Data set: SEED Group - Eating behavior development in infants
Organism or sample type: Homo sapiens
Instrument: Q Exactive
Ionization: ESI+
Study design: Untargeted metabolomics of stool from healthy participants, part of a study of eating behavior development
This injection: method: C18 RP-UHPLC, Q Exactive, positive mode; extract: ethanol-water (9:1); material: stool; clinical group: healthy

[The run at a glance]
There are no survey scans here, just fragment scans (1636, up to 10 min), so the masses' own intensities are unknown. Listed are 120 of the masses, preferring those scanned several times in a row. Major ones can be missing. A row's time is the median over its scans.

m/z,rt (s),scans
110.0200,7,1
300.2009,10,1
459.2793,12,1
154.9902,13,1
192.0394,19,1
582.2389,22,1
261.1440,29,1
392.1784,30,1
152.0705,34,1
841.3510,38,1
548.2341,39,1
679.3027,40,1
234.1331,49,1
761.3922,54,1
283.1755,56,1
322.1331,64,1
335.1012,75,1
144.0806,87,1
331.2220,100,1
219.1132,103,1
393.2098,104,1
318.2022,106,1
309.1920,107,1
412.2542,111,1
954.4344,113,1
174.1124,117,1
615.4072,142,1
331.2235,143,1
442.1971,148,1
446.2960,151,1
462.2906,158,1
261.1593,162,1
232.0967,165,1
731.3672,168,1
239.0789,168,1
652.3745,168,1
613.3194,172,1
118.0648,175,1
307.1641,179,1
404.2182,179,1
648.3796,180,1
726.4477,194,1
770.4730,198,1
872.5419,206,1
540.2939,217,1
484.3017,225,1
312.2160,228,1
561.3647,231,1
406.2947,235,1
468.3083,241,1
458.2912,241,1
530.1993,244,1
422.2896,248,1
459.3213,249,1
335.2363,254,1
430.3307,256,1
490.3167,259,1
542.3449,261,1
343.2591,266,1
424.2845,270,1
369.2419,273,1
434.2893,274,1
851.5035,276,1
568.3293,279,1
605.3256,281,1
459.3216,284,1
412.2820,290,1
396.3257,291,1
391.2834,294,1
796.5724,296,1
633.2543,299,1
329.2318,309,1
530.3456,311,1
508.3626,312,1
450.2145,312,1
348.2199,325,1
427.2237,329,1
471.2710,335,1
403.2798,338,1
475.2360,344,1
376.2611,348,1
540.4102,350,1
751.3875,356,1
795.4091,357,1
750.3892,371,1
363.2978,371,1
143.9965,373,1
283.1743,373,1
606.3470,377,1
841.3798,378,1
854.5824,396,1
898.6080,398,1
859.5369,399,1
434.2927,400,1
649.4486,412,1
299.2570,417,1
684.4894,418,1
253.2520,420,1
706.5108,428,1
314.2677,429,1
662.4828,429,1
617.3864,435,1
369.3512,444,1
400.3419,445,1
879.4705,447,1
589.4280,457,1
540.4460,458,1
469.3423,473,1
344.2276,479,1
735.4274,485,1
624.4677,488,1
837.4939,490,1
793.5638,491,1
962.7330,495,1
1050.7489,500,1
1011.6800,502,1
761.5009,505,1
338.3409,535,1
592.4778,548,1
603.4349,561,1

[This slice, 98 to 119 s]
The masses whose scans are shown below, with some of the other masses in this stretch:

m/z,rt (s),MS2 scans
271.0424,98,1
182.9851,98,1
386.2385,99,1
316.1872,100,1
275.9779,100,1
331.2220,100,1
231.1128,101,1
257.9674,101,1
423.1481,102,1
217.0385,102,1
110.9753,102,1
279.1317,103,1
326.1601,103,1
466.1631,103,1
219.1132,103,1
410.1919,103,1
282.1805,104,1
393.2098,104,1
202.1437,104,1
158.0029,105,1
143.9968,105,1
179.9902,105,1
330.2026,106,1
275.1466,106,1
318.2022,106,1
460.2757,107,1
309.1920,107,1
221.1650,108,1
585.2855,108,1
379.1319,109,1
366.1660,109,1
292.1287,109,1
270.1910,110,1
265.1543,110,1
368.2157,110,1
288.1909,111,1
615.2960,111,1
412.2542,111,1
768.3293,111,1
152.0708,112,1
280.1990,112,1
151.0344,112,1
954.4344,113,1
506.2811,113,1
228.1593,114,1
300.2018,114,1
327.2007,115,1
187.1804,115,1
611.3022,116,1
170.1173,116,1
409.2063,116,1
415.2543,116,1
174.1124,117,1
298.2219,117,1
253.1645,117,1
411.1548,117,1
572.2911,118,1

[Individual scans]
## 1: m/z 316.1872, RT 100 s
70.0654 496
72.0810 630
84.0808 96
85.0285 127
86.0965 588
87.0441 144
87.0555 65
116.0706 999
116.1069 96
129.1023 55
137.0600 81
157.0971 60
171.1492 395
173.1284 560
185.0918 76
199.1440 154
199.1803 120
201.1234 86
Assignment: Likely formula C14H25N3O5 ([M+H]+, ion C14H26N3O5+).
Fragment ions: 70.0654 C4H8N+; 72.0810 C4H10N+; 84.0808 C5H10N+; 85.0285 C4H5O2+; 86.0965 C5H12N+; 87.0441 C4H7O2+; 87.0555 C3H7N2O+; 116.0706 C5H10NO2+; 116.1069 C6H14NO+; 129.1023 C6H13N2O+ (C8H13NO4 lost); 137.0600 C8H9O2+ (C6H17N3O3 lost); 157.0971 C7H13N2O2+ (C7H13NO3 lost); 171.1492 C9H19N2O+ (C5H7NO4 lost); 173.1284 C8H17N2O2+ (C6H9NO3 lost); 185.0918 C8H13N2O3+ (C6H13NO2 lost); 199.1440 C10H19N2O2+ (C4H7NO3 lost); 199.1803 C11H23N2O+ (C3H3NO4 lost); 201.1234 C9H17N2O3+ (C5H9NO2 lost)

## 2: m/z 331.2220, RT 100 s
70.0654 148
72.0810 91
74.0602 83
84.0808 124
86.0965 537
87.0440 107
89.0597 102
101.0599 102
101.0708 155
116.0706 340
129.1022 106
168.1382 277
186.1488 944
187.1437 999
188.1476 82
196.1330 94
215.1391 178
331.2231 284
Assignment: Ion formula probably C16H31N2O5+. This scan alone may not settle the call.
Fragment ions: 70.0654 C4H8N+; 72.0810 C4H10N+; 74.0602 C3H8NO+; 84.0808 C5H10N+; 86.0965 C5H12N+; 87.0440 C4H7O2+; 89.0597 C4H9O2+; 101.0599 C5H9O2+; 101.0708 C4H9N2O+; 116.0706 C5H10NO2+; 129.1022 C6H13N2O+; 168.1382 C10H18NO+ (C6H13NO4 lost); 186.1488 C10H20NO2+ (C6H11NO3 lost); 187.1437 C9H19N2O2+ (C7H12O3 lost); 196.1330 C11H18NO2+ (C5H13NO3 lost); 215.1391 C10H19N2O3+ (C6H12O2 lost); 331.2231 C16H31N2O5+ (precursor)

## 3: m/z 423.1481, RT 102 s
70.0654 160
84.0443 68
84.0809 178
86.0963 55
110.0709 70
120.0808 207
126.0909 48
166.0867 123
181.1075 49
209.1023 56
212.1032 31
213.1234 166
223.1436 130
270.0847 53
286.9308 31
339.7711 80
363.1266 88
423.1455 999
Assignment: Losses from the precursor: C2H4O2 to 363.1266. Small ions: 166.0867 C9H12NO2+, 120.0808 C8H10N+, 110.0709 C5H8N3+, 86.0963 C5H12N+, 84.0809 C5H10N+, 84.0443 C4H6NO+, 70.0654 C4H8N+. Ranked ion formulas (unconfirmed): C22H23N4O3S+ 0.29.

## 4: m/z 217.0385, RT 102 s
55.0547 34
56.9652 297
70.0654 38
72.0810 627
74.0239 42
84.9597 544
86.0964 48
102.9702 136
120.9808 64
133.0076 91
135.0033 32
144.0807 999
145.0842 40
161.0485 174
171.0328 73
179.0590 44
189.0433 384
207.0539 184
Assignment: Losses from the precursor: CO to 189.0433.

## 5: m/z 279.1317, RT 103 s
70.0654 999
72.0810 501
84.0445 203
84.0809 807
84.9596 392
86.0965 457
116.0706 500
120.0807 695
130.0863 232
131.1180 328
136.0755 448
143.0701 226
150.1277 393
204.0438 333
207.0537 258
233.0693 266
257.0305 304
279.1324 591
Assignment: Ion formula probably C12H20N2NaO4+. This ion alone may not settle the call.
Fragment ions: 70.0654 C4H8N+; 72.0810 C4H10N+; 84.0445 C4H6NO+ (C8H14NNaO3 lost); 84.0809 C5H10N+ (C7H10NNaO4 lost); 86.0965 C5H12N+ (C7H8NNaO4 lost); 116.0706 C5H10NO2+ (C7H10NNaO2 lost); 120.0807 C8H10N+ (C4H10NNaO4 lost); 130.0863 C6H12NO2+ (C6H8NNaO2 lost); 131.1180 C6H15N2O+ (C6H5NaO3 lost); 136.0755 C8H10NO+ (C4H10NNaO3 lost); 143.0701 C7H11O3+ (C5H9N2NaO lost); 150.1277 C10H16N+ (C2H4NNaO4 lost); 279.1324 C12H20N2NaO4+ (precursor)

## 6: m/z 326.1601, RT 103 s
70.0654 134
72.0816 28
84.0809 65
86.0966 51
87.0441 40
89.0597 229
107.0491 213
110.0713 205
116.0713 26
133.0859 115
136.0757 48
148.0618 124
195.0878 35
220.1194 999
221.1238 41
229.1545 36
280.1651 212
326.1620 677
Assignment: Small ions: 148.0618 C6H6N5+, 110.0713 C5H8N3+, 107.0491 C7H7O+, 89.0597 C4H9O2+, 86.0966 C5H12N+, 84.0809 C5H10N+, 70.0654 C4H8N+.

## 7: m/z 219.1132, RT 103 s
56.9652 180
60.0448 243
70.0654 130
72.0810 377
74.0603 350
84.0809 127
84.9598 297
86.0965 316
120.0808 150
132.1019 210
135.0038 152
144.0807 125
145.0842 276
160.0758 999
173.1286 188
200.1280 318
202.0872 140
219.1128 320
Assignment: Ion formula probably C12H15N2O2+.
Fragment ions: 60.0448 C2H6NO+ (C10H9NO lost); 70.0654 C4H8N+ (C8H7NO2 lost); 72.0810 C4H10N+ (C8H5NO2 lost); 74.0603 C3H8NO+ (C9H7NO lost); 84.0809 C5H10N+ (C7H5NO2 lost); 120.0808 C8H10N+ (C4H5NO2 lost); 144.0807 C10H10N+ (C2H5NO2 lost); 160.0758 C10H10NO+ (C2H5NO lost); 219.1128 C12H15N2O2+ (precursor)

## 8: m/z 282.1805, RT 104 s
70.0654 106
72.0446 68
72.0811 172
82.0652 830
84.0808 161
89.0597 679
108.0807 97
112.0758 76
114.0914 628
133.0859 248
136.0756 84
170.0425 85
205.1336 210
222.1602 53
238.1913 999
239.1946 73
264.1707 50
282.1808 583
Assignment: Ion formula probably C14H24N3O3+. This ion alone may not settle the call.
Fragment ions: 70.0654 C4H8N+; 72.0446 C3H6NO+; 72.0811 C4H10N+; 82.0652 C5H8N+; 84.0808 C5H10N+ (C9H14N2O3 lost); 108.0807 C7H10N+ (C7H14N2O3 lost); 112.0758 C6H10NO+ (C8H14N2O2 lost); 114.0914 C6H12NO+ (C8H12N2O2 lost); 136.0756 C8H10NO+ (C6H14N2O2 lost); 205.1336 C12H17N2O+ (C2H7NO2 lost); 222.1602 C12H20N3O+ (C2H4O2 lost); 238.1913 C13H24N3O+ (CO2 lost); 264.1707 C14H22N3O2+ (H2O lost); 282.1808 C14H24N3O3+ (precursor)

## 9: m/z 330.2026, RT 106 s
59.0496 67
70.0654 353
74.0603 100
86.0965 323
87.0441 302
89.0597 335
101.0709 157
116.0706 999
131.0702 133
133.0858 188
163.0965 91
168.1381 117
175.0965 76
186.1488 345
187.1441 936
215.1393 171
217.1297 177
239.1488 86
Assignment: [M+H]+ of C15H27N3O5; a weak lead is Thr-Ile-Pro, CCC(C)C(NC(=O)C(N)C(C)O)C(=O)N1CCCC1C(=O)O or something close to it.
Fragment ions: 59.0496 C3H7O+; 70.0654 C4H8N+; 74.0603 C3H8NO+; 86.0965 C5H12N+; 87.0441 C4H7O2+; 89.0597 C4H9O2+; 101.0709 C4H9N2O+; 116.0706 C5H10NO2+; 131.0702 C6H11O3+ (C9H17N3O2 lost); 163.0965 C7H15O4+ (C8H13N3O lost); 168.1381 C10H18NO+ (C5H10N2O4 lost); 175.0965 C8H15O4+ (C7H13N3O lost); 186.1488 C10H20NO2+ (C5H8N2O3 lost); 187.1441 C9H19N2O2+ (C6H9NO3 lost); 215.1393 C10H19N2O3+ (C5H9NO2 lost)

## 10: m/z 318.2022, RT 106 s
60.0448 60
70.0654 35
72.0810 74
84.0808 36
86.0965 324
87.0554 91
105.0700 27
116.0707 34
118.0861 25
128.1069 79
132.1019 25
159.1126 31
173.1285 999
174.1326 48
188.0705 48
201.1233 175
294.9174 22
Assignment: Likely formula C14H27N3O5 ([M+H]+, ion C14H28N3O5+).
Possible structures for C14H27N3O5 [M+H]+ (probability): Ser-Leu-Val, CC(C)CC(NC(=O)C(N)CO)C(=O)NC(C(=O)O)C(C)C (0.19); Ser-Ile-Val, CCC(C)C(NC(=O)C(N)CO)C(=O)NC(C(=O)O)C(C)C (0.11); not listed (0.70)
Fragment ions: 60.0448 C2H6NO+; 72.0810 C4H10N+; 86.0965 C5H12N+; 87.0554 C3H7N2O+; 128.1069 C7H14NO+ (C7H14N2O4 lost); 173.1285 C8H17N2O2+ (C6H11NO3 lost); 201.1233 C9H17N2O3+ (C5H11NO2 lost)

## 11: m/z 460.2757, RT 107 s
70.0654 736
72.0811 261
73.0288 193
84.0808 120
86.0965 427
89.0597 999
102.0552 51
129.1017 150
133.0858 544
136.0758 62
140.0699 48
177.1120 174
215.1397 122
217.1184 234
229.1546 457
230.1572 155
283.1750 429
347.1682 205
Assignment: Ion formula C19H42NO11+; adduct and structure open. This scan alone may not settle the call.
Fragment ions: 73.0288 C3H5O2+; 89.0597 C4H9O2+; 177.1120 C8H17O4+; 283.1750 C12H27O7+ (C7H15NO4 lost)

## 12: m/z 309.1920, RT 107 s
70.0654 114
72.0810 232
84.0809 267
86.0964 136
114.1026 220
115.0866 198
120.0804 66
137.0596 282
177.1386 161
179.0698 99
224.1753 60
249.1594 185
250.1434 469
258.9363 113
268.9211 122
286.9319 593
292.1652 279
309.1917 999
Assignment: Likely formula C15H24N4O3 ([M+H]+, ion C15H25N4O3+).
Possible structures for C15H24N4O3 [M+H]+ (probability): COc1cc(CCC(=O)NCCCCNC(=N)N)ccc1O (in silico) (0.13); COc1ccc(CCC(=O)NCCCCNC(=N)N)cc1O (in silico) (0.07); not listed (0.80)
Fragment ions: 70.0654 C4H8N+; 72.0810 C4H10N+; 84.0809 C5H10N+; 86.0964 C5H12N+; 114.1026 C5H12N3+ (C10H13NO3 lost); 115.0866 C5H11N2O+ (C10H14N2O2 lost); 120.0804 C8H10N+ (C7H15N3O3 lost); 137.0596 C8H9O2+ (C7H16N4O lost); 177.1386 C11H17N2+ (C4H8N2O3 lost); 179.0698 C10H11O3+ (C5H14N4 lost); 224.1753 C12H22N3O+ (C3H3NO2 lost); 249.1594 C14H21N2O2+ (CH4N2O lost); 250.1434 C14H20NO3+ (CH5N3 lost); 292.1652 C15H22N3O3+ (NH3 lost); 309.1917 C15H25N4O3+ (precursor)

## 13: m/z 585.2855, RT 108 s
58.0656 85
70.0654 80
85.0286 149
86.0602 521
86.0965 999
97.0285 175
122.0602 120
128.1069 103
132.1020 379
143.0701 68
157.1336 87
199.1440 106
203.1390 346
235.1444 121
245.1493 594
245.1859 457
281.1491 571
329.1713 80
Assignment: Small ions: 157.1336 C8H17N2O+, 143.0701 C7H11O3+, 132.1020 C6H14NO2+, 128.1069 C7H14NO+, 122.0602 C7H8NO+, 97.0285 C5H5O2+, 86.0965 C5H12N+, 86.0602 C4H8NO+, 85.0286 C4H5O2+, 70.0654 C4H8N+, 58.0656 C3H8N+. Ranked ion formulas (unconfirmed): C24H45N2O14+ 0.48.

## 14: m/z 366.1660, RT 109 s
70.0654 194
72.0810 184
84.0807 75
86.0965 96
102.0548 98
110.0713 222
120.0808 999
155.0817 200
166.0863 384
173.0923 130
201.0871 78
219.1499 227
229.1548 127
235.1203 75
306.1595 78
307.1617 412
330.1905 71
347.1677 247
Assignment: Likely formula C17H23N3O6 ([M+H]+, ion C17H24N3O6+).
Possible structures for C17H23N3O6 [M+H]+ (probability): Glu-Ala-Phe, CC(NC(=O)C(N)CCC(=O)O)C(=O)NC(Cc1ccccc1)C(=O)O (0.43); Ala-Glu-Phe, CC(N)C(=O)NC(CCC(=O)O)C(=O)NC(Cc1ccccc1)C(=O)O (0.11); not listed (0.46)
Fragment ions: 70.0654 C4H8N+; 72.0810 C4H10N+; 84.0807 C5H10N+; 86.0965 C5H12N+; 102.0548 C4H8NO2+; 110.0713 C5H8N3+; 120.0808 C8H10N+; 155.0817 C7H11N2O2+; 166.0863 C9H12NO2+; 173.0923 C7H13N2O3+ (C10H11NO3 lost); 201.0871 C8H13N2O4+ (C9H11NO2 lost); 219.1499 C13H19N2O+ (C4H5NO5 lost); 229.1548 C11H21N2O3+ (C6H3NO3 lost)

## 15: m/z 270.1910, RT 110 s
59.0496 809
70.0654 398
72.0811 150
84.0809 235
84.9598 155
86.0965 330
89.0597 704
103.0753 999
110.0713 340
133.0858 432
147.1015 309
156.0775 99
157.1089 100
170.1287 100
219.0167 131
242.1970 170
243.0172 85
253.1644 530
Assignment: Ion formula C11H28NO6+; adduct and structure open.
Fragment ions: 59.0496 C3H7O+; 89.0597 C4H9O2+; 103.0753 C5H11O2+; 147.1015 C7H15O3+; 253.1644 C11H25O6+ (NH3 lost)

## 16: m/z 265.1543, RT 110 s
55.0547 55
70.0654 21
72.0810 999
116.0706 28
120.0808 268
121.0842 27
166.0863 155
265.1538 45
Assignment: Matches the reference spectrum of Valylphenylalanine. Formula C14H20N2O3, ion [M+H]+, structure CC(C)C(N)C(=O)NC(Cc1ccccc1)C(=O)O.
Fragment ions: 55.0547 C4H7+; 70.0654 C4H8N+ (C10H13NO3 lost); 72.0810 C4H10N+ valine immonium; 116.0706 C5H10NO2+ (C9H11NO lost); 120.0808 C8H10N+ phenylalanine immonium; 166.0863 C9H12NO2+ from *NC(Cc1ccccc1)C(=O)O; 265.1538 C14H21N2O3+ (precursor)

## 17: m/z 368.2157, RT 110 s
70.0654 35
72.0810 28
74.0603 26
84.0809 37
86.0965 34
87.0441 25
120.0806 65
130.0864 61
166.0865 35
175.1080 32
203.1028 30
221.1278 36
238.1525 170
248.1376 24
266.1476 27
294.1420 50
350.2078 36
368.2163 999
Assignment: Ion formula probably C16H31N3NaO5+.
Possible structures for C16H31N3O5 [M+Na]+ (probability): CCCCCNC(=O)CNC(=O)CCNC(=O)C(O)C(C)(C)CO (0.31); not listed (0.69)
Fragment ions: 70.0654 C4H8N+; 72.0810 C4H10N+; 74.0603 C3H8NO+; 84.0809 C5H10N+; 86.0965 C5H12N+; 87.0441 C4H7O2+; 120.0806 C8H10N+; 130.0864 C6H12NO2+; 166.0865 C9H12NO2+; 175.1080 C7H15N2O3+ (C9H16NNaO2 lost); 203.1028 C8H15N2O4+ (C8H16NNaO lost); 238.1525 C10H21N3NaO2+ (C6H10O3 lost); 248.1376 C11H19N3NaO2+ (C5H12O3 lost); 266.1476 C11H21N3NaO3+ (C5H10O2 lost); 294.1420 C12H21N3NaO4+ (C4H10O lost); 368.2163 C16H31N3NaO5+ (precursor)

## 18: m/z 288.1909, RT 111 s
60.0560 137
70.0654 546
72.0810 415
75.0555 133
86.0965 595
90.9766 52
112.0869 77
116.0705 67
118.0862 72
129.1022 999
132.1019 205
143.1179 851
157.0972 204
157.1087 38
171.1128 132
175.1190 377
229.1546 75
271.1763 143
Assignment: Likely formula C13H25N3O4 ([M+H]+, ion C13H26N3O4+).
Possible structures for C13H25N3O4 [M+H]+ (probability): Gly-Ile-Val, CCC(C)C(NC(=O)CN)C(=O)NC(C(=O)O)C(C)C (0.07); Gly-Val-Ile, CCC(C)C(NC(=O)C(NC(=O)CN)C(C)C)C(=O)O (0.06); not listed (0.87)
Fragment ions: 70.0654 C4H8N+; 72.0810 C4H10N+; 75.0555 C2H7N2O+; 86.0965 C5H12N+; 112.0869 C5H10N3+ (C8H16O4 lost); 116.0705 C5H10NO2+ (C8H16N2O2 lost); 118.0862 C5H12NO2+ (C8H14N2O2 lost); 129.1022 C6H13N2O+ (C7H13NO3 lost); 132.1019 C6H14NO2+ (C7H12N2O2 lost); 143.1179 C7H15N2O+ (C6H11NO3 lost); 157.0972 C7H13N2O2+ (C6H13NO2 lost); 171.1128 C8H15N2O2+ (C5H11NO2 lost); 229.1546 C11H21N2O3+ (C2H5NO lost)

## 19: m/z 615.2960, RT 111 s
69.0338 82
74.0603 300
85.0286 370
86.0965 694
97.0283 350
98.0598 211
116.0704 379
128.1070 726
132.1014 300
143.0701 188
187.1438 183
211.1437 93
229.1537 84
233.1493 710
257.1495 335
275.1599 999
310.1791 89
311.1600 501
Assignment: Small ions: 143.0701 C7H11O3+, 128.1070 C7H14NO+, 116.0704 C5H10NO2+, 98.0598 C5H8NO+, 97.0283 C5H5O2+, 86.0965 C5H12N+, 85.0286 C4H5O2+, 74.0603 C3H8NO+, 69.0338 C4H5O+. Ranked ion formulas (unconfirmed): C25H47N2O15+ 0.36.

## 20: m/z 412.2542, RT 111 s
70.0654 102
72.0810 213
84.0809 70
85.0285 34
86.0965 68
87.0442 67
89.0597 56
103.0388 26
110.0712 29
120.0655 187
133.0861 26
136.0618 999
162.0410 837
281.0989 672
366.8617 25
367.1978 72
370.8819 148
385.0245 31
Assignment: Small ions: 162.0410 C6H4N5O+, 136.0618 C5H6N5+, 120.0655 C4H10NO3+, 89.0597 C4H9O2+, 87.0442 C4H7O2+, 86.0965 C5H12N+, 84.0809 C5H10N+, 72.0810 C4H10N+, 70.0654 C4H8N+.

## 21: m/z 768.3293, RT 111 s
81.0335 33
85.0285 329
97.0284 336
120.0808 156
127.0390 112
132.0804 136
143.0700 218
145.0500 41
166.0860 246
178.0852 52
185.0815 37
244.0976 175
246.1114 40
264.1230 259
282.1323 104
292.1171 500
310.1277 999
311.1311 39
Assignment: Small ions: 143.0700 C7H11O3+, 132.0804 C9H10N+, 127.0390 C6H7O3+, 120.0808 C8H10N+, 97.0284 C5H5O2+, 85.0285 C4H5O2+.

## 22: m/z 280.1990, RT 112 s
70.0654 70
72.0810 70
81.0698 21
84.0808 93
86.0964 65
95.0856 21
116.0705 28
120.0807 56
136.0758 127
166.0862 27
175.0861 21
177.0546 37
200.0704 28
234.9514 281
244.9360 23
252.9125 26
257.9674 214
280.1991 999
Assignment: Ion formula C13H27N3NaO2+; adduct and structure open. This ion alone may not settle the call.

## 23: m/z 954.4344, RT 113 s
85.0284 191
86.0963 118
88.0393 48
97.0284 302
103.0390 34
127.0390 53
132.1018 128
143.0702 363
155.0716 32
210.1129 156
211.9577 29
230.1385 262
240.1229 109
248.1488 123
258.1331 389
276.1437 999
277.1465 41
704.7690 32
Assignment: Small ions: 143.0702 C7H11O3+, 132.1018 C6H14NO2+, 127.0390 C6H7O3+, 97.0284 C5H5O2+, 86.0963 C5H12N+, 85.0284 C4H5O2+.

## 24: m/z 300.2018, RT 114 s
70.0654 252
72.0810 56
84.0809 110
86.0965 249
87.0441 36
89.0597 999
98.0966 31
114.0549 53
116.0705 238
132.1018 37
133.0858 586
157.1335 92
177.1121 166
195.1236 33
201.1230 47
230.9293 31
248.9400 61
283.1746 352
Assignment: Ion formula C12H30NO7+; adduct and structure open.
Fragment ions: 89.0597 C4H9O2+; 283.1746 C12H27O7+ (NH3 lost)

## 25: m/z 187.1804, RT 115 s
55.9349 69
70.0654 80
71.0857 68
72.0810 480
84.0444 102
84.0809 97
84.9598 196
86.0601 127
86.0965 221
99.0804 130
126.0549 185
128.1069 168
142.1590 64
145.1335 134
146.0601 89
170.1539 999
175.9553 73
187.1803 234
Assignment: Neutral formula C10H22N2O ([M+H]+); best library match putrescine-C6:0, SMILES CCCCCC(=O)NCCCCN. Stereochemistry is not determined.
Fragment ions: 70.0654 C4H8N+ (C6H15NO lost); 71.0857 C5H11+ from *CCCCC; 72.0810 C4H10N+ from *CCCCN; 84.0444 C4H6NO+; 84.0809 C5H10N+ (C5H13NO lost); 86.0601 C4H8NO+ (C6H15N lost); 86.0965 C5H12N+ (C5H11NO lost); 99.0804 C6H11O+ from *C(=O)CCCCC; 128.1069 C7H14NO+ from *CNC(=O)CCCCC; 142.1590 C9H20N+ (CH3NO lost); 145.1335 C7H17N2O+ (C3H6 lost); 170.1539 C10H20NO+ (NH3 lost); 187.1803 C10H23N2O+ (precursor)

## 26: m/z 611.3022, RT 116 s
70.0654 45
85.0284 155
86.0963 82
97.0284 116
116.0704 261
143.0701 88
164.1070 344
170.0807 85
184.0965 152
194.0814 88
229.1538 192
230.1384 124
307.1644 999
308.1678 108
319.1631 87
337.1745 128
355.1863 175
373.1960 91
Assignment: Small ions: 164.1070 C10H14NO+, 143.0701 C7H11O3+, 116.0704 C5H10NO2+, 97.0284 C5H5O2+, 86.0963 C5H12N+, 85.0284 C4H5O2+.

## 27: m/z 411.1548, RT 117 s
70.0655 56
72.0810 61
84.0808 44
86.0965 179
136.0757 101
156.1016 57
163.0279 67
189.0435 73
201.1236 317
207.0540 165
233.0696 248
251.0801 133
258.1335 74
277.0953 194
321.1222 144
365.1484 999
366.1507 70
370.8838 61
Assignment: Losses from the precursor: CH2O2 to 365.1484. Small ions: 156.1016 C8H14NO2+, 136.0757 C8H10NO+, 86.0965 C5H12N+, 72.0810 C4H10N+, 70.0655 C4H8N+. Ranked ion formulas (unconfirmed): C14H27N4O8S+ 0.13.

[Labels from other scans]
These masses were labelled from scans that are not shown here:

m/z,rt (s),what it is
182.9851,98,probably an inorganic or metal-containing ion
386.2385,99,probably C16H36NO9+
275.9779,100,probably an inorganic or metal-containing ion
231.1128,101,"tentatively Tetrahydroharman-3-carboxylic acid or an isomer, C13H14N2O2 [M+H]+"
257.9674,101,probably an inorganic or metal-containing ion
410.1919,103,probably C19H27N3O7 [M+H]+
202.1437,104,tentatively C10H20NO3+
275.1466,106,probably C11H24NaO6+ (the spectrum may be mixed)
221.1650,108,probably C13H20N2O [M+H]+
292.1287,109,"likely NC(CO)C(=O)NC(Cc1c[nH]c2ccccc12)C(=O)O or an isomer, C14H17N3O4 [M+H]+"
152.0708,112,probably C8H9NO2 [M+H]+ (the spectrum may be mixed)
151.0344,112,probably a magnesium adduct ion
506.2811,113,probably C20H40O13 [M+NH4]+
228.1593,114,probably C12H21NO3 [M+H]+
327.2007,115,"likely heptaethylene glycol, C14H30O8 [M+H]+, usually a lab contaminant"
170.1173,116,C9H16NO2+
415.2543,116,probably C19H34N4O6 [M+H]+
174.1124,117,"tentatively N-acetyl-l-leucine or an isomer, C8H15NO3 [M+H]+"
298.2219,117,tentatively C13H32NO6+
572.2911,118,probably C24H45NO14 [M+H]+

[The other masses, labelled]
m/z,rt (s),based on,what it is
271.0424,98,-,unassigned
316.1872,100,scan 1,probably C14H25N3O5 [M+H]+
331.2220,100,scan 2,tentatively C16H31N2O5+
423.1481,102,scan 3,unassigned
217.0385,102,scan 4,unassigned
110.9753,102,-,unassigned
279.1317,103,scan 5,tentatively C12H20N2NaO4+
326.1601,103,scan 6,unassigned
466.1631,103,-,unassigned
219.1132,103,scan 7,tentatively C12H15N2O2+
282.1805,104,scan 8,tentatively C14H24N3O3+
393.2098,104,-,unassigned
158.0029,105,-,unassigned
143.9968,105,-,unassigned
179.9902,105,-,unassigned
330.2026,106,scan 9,"tentatively Thr-Ile-Pro or an isomer, C15H27N3O5 [M+H]+"
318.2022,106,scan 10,probably C14H27N3O5 [M+H]+
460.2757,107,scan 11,probably C19H42NO11+
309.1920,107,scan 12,probably C15H24N4O3 [M+H]+
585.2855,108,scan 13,unassigned
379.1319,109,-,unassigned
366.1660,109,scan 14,probably C17H23N3O6 [M+H]+
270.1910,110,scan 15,C11H28NO6+
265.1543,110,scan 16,"putatively Valylphenylalanine, C14H20N2O3 [M+H]+"
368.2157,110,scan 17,tentatively C16H31N3NaO5+
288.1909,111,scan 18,probably C13H25N3O4 [M+H]+
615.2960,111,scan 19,unassigned
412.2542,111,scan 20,unassigned
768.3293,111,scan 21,unassigned
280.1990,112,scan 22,probably C13H27N3NaO2+
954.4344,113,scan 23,unassigned
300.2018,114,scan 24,C12H30NO7+
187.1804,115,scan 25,"putatively putrescine-C6:0, C10H22N2O [M+H]+"
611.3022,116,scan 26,unassigned
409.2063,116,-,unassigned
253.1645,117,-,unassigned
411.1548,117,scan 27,unassigned